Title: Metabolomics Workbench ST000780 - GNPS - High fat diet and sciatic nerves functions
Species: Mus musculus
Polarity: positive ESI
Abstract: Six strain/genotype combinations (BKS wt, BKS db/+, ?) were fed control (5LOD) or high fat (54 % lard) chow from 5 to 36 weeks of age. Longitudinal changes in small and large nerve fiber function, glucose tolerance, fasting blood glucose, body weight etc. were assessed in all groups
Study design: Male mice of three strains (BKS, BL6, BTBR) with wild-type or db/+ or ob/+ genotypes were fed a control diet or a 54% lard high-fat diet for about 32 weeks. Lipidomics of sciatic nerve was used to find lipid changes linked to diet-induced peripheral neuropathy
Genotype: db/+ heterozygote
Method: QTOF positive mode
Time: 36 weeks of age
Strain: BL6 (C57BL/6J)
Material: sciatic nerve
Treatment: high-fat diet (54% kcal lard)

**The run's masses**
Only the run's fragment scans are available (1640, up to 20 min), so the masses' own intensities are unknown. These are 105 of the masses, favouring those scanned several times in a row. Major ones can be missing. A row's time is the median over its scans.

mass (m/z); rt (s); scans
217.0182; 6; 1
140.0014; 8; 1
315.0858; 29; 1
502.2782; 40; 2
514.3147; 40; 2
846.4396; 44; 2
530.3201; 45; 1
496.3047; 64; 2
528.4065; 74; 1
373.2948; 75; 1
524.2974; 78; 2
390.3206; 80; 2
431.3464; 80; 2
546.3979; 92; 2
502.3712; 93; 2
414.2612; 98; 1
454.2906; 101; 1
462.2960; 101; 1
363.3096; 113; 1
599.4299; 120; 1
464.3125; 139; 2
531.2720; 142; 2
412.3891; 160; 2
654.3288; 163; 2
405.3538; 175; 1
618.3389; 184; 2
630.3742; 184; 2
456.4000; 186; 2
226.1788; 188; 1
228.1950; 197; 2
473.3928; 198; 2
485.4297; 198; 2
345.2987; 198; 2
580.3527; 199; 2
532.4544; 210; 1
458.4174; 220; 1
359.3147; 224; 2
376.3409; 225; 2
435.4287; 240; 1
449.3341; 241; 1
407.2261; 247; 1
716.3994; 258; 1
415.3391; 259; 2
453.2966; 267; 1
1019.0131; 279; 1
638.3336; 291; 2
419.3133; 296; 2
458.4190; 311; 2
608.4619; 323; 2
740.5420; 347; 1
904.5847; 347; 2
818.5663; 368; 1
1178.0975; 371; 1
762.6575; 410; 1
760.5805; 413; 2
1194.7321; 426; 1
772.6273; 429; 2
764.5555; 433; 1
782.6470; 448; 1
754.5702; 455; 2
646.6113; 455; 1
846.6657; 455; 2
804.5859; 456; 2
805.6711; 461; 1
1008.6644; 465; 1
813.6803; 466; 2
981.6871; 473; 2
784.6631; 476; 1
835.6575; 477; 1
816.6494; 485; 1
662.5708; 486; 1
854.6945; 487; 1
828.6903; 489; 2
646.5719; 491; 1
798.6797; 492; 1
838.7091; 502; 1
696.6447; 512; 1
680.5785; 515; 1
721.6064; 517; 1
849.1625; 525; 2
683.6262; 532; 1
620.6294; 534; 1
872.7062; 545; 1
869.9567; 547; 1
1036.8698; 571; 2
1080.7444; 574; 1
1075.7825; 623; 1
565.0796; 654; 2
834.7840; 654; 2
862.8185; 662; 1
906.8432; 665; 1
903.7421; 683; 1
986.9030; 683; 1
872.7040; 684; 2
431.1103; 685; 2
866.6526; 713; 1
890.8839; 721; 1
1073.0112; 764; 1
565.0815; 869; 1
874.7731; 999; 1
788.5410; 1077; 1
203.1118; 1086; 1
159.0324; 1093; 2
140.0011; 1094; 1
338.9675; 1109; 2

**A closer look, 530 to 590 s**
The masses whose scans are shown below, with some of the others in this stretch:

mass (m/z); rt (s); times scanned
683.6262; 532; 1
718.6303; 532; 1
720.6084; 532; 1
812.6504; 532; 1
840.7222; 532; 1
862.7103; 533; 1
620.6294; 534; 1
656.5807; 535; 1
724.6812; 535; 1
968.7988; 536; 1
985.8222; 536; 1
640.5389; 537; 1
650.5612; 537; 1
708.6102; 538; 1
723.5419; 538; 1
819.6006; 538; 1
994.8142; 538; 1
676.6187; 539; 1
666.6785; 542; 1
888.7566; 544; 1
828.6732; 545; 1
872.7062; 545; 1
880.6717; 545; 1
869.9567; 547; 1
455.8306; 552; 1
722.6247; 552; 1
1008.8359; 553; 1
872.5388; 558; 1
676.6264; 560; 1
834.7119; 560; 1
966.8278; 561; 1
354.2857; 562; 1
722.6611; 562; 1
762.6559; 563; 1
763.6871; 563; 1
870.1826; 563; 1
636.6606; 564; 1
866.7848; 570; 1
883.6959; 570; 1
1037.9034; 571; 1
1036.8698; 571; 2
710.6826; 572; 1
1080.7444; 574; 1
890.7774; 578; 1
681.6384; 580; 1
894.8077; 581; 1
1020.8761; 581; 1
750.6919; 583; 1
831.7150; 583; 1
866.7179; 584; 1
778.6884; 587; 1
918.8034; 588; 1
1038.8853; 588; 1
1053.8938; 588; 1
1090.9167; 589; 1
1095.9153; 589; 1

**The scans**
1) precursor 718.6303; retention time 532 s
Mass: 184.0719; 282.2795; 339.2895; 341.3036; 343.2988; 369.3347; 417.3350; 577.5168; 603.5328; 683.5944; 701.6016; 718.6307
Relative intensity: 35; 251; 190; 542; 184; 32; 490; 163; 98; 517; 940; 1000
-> The ion is C45H84NO5+. (p = 0.99).
Annotated peaks: 282.2795 = C18H36NO+; 339.2895 = C21H39O3+; 341.3036 = C21H41O3+; 343.2988 = C24H39O+; 417.3350 = C27H45O3+; 577.5168 = C37H69O4+; 603.5328 = C39H71O4+; 683.5944 = C45H79O4+ (H2O + NH3 lost); 718.6307 = C45H84NO5+ precursor

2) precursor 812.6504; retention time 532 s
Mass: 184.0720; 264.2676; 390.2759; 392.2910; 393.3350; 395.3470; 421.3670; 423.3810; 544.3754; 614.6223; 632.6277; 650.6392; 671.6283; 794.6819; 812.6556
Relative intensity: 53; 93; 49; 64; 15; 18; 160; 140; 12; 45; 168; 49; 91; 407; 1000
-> The ion is C47H91NO7P+. (p = 0.93).
Annotated peaks: 264.2676 = C18H34N+; 390.2759 = C20H41NO4P+; 392.2910 = C20H43NO4P+; 421.3670 = C27H49O3+; 423.3810 = C27H51O3+; 614.6223 = C42H80NO+; 812.6556 = C47H91NO7P+ precursor

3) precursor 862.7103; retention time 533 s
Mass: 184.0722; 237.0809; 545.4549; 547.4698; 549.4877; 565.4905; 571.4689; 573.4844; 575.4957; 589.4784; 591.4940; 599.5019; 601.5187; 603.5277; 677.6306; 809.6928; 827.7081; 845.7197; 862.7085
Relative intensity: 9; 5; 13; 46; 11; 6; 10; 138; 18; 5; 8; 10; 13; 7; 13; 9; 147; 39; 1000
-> The ion is C50H97NNaO8+. Another ion of the same compound would help confirm this.

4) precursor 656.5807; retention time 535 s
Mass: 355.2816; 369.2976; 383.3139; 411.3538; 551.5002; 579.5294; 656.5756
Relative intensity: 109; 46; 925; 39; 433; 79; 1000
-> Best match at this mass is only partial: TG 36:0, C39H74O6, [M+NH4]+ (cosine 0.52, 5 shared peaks).

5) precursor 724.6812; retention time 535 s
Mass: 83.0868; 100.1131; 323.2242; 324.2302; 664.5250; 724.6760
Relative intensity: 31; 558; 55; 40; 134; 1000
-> Formula candidates: C45H90NO5+, score 0.40. Fragments with one fitting formula: 100.1131 C6H14N+, 83.0868 C6H11+.

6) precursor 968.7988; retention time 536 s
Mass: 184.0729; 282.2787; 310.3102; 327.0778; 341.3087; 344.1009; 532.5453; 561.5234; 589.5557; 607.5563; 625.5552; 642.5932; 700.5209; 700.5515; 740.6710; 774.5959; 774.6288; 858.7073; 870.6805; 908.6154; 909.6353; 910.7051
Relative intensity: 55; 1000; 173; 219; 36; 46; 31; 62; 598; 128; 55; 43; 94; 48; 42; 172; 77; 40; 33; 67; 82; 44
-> Ion formula probably C57H111NO8P+. (p = 0.67).
Structure candidates for C57H110NO8P [M+H]+, most likely first: 0.47 CCCCCCCCC=CCCCCCCCC(=O)OC(COC=CCCCCCCCCCCCCCCCC)COP(=O)(O)OCCNC(=O)CCCCCCCCCCCCCCC; 0.53 something else
Annotated peaks: 184.0729 = C5H15NO4P+; 282.2787 = C18H36NO+; 310.3102 = C20H40NO+; 561.5234 = C37H69O3+; 589.5557 = C39H73O3+; 642.5932 = C39H81NO3P+; 740.6710 = C45H91NO4P+

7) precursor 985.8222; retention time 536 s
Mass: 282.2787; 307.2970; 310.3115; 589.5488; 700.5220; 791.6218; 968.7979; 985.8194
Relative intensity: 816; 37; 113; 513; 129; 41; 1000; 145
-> Ion formula probably C57H114N2O8P+. Another ion of the same compound would help confirm this. (p = 0.64).
Annotated peaks: 282.2787 = C18H36NO+; 310.3115 = C20H40NO+

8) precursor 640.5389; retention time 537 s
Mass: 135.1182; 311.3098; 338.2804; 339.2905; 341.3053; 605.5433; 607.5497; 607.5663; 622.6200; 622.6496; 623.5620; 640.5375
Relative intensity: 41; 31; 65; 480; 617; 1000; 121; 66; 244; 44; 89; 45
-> Reads as inorganic or metal-containing ion. (p = 0.80)

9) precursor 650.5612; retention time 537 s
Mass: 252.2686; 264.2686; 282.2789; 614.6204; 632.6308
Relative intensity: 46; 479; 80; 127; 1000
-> Ion formula probably C38H77NNaO5+. Another ion of the same compound would help confirm this. Some main peaks are unassigned, so the spectrum may be mixed.

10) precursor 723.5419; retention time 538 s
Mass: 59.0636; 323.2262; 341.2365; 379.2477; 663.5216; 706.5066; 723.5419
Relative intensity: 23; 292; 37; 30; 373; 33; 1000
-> Formula candidates: C41H76N2O6P+, score 0.10. Neutral losses: C2H4O2 to 663.5216.

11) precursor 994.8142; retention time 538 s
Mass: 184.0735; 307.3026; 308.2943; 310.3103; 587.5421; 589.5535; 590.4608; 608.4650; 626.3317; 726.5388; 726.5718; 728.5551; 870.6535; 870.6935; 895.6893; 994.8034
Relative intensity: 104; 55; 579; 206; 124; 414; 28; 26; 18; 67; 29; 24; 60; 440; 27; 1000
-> Likely formula C59H112NO8P ([M+H]+, ion C59H113NO8P+). (p = 0.81).
Annotated peaks: 184.0735 = C5H15NO4P+; 308.2943 = C20H38NO+; 310.3103 = C20H40NO+; 587.5421 = C39H71O3+; 589.5535 = C39H73O3+; 608.4650 = C32H67NO7P+; 726.5388 = C41H77NO7P+; 728.5551 = C41H79NO7P+; 870.6935 = C50H97NO8P+

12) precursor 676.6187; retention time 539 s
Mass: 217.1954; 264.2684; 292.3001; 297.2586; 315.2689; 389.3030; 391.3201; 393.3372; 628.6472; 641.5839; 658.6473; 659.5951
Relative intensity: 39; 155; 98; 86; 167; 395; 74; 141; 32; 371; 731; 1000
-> Ion formula probably C43H82NO4+.
Annotated peaks: 264.2684 = C18H34N+; 292.3001 = C20H38N+; 297.2586 = C22H33+; 315.2689 = C22H35O+; 391.3201 = C25H43O3+; 393.3372 = C25H45O3+; 641.5839 = C43H77O3+ (H2O + NH3 lost); 659.5951 = C43H79O4+ (NH3 lost)

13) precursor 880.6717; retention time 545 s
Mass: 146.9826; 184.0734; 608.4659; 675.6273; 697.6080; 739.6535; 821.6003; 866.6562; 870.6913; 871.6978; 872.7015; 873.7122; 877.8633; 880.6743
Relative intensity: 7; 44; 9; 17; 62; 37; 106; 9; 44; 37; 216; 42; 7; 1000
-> The ion is C49H96NNaO8P+.

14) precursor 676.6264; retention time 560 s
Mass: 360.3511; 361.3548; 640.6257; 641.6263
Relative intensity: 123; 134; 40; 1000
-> Reads as inorganic or metal-containing ion. (p = 0.80)

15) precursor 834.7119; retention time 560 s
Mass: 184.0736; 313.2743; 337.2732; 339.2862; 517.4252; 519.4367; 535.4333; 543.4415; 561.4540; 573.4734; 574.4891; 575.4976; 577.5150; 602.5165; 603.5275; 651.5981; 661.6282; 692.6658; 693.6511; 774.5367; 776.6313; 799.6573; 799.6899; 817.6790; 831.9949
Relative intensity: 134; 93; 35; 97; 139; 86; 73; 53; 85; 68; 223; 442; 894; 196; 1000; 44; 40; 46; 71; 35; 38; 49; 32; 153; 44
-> Ion formula probably C51H96NO7+.

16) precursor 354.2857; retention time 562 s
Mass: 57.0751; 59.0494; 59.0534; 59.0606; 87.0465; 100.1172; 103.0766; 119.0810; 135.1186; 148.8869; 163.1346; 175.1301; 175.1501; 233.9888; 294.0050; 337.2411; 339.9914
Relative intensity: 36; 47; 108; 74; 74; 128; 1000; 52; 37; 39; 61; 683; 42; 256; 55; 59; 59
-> Fragments with one fitting formula: 119.0810 C4H11N2O2+, 103.0766 C5H11O2+, 59.0606 C2H7N2+.

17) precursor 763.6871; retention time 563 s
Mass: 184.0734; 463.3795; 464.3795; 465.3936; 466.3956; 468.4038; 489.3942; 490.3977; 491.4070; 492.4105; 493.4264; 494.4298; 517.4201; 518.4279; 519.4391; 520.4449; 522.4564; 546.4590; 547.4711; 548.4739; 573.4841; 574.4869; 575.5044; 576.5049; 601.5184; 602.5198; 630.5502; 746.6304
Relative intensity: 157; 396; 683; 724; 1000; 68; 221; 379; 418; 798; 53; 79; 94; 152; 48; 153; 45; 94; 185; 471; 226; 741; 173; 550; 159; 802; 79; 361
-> The ion is C47H91N2O5+. Another ion of the same compound would help confirm this.

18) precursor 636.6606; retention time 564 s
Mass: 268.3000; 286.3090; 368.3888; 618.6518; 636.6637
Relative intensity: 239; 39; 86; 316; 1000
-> Tentatively N-[(2S,3R)-3-hydroxyoctadecan-2-yl]tetracosanamide, CCCCCCCCCCCCCCCCCCCCCCCC(=O)NC(C)C(O)CCCCCCCCCCCCCCC or a related isomer (C42H85NO2, [M+H]+). (p = 0.53).
Annotated peaks: 268.3000 = C18H38N+; 286.3090 = C18H40NO+; 368.3888 = C24H50NO+; 618.6518 = C42H84NO+ (H2O lost); 636.6637 = C42H86NO2+ precursor

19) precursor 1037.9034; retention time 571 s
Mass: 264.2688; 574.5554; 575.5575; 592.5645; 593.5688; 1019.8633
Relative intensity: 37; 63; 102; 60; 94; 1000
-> Ion formula probably C62H121N2O9+. Another ion of the same compound would help confirm this.

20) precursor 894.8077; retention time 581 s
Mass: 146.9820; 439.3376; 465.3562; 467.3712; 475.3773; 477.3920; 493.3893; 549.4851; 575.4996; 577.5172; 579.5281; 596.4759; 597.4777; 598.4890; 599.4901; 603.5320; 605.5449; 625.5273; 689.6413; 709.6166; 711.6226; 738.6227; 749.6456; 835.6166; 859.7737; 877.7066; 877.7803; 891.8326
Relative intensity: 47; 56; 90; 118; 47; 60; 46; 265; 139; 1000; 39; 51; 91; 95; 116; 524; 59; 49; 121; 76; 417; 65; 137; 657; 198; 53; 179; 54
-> Ion formula probably C55H108NO7+.
Annotated peaks: 465.3562 = C28H49O5+; 475.3773 = C30H51O4+; 477.3920 = C30H53O4+; 549.4851 = C35H65O4+; 577.5172 = C37H69O4+; 597.4777 = C35H65O7+; 599.4901 = C35H67O7+; 689.6413 = C45H85O4+; 738.6227 = C44H84NO7+; 859.7737 = C55H103O6+ (H2O + NH3 lost); 877.7803 = C55H105O7+ (NH3 lost)

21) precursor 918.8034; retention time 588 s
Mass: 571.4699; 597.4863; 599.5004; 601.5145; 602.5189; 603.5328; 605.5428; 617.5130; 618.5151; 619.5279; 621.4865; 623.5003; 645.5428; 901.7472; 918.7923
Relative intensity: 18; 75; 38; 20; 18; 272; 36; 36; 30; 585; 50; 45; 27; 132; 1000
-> Ion formula probably C57H108NO7+.
Annotated peaks: 603.5328 = C39H71O4+; 617.5130 = C39H69O5+; 619.5279 = C39H71O5+; 645.5428 = C41H73O5+

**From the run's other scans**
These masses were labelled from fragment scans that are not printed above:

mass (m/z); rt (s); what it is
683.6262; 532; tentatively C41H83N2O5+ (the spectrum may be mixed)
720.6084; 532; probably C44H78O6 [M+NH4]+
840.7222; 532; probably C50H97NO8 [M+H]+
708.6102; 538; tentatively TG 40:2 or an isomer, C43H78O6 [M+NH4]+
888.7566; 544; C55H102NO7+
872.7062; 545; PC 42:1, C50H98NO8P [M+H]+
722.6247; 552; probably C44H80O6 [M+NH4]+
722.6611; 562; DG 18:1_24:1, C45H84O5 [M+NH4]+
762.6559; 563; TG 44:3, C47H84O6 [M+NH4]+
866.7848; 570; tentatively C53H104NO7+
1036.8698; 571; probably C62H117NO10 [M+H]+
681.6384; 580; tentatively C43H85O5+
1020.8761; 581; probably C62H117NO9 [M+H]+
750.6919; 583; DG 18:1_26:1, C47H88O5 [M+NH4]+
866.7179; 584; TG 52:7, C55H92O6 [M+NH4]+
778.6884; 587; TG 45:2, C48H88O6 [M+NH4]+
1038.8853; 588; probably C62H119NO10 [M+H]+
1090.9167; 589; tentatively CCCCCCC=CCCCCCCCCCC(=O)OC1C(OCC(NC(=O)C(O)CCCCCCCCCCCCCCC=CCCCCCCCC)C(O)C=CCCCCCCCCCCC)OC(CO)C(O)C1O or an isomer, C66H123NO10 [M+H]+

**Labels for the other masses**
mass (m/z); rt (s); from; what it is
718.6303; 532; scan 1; C45H84NO5+
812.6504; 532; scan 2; C47H91NO7P+
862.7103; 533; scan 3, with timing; probably [M+Na]+ of the molecule that gives 840.7222 (C50H97NO8)
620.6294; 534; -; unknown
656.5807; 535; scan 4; unknown
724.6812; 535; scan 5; unknown
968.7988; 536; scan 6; tentatively C57H111NO8P+
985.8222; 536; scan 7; tentatively C57H114N2O8P+
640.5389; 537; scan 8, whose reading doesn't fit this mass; unknown
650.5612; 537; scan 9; tentatively C38H77NNaO5+ (the spectrum may be mixed)
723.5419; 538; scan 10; unknown
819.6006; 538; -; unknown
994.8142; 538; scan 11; probably C59H112NO8P [M+H]+
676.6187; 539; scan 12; tentatively C43H82NO4+
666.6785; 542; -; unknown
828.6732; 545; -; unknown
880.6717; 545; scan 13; probably C49H96NNaO8P+
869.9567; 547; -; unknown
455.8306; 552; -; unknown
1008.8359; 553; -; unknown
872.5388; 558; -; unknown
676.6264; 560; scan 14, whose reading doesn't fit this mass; unknown
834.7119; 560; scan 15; tentatively C51H96NO7+
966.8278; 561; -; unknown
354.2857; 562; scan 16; unknown
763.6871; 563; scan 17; probably C47H91N2O5+
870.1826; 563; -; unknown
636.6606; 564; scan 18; tentatively N-[(2S,3R)-3-hydroxyoctadecan-2-yl]tetracosanamide or an isomer, C42H85NO2 [M+H]+
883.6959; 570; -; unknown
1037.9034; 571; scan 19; tentatively C62H121N2O9+
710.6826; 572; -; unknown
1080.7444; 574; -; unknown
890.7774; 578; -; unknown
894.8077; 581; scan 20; tentatively C55H108NO7+
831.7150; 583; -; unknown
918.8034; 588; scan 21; tentatively C57H108NO7+
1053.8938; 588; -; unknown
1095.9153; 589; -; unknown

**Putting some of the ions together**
- At 532 s, 2 masses probably come from one molecule, C50H97NO8: 840.7222 [M+H]+ and 862.7103 [M+Na]+.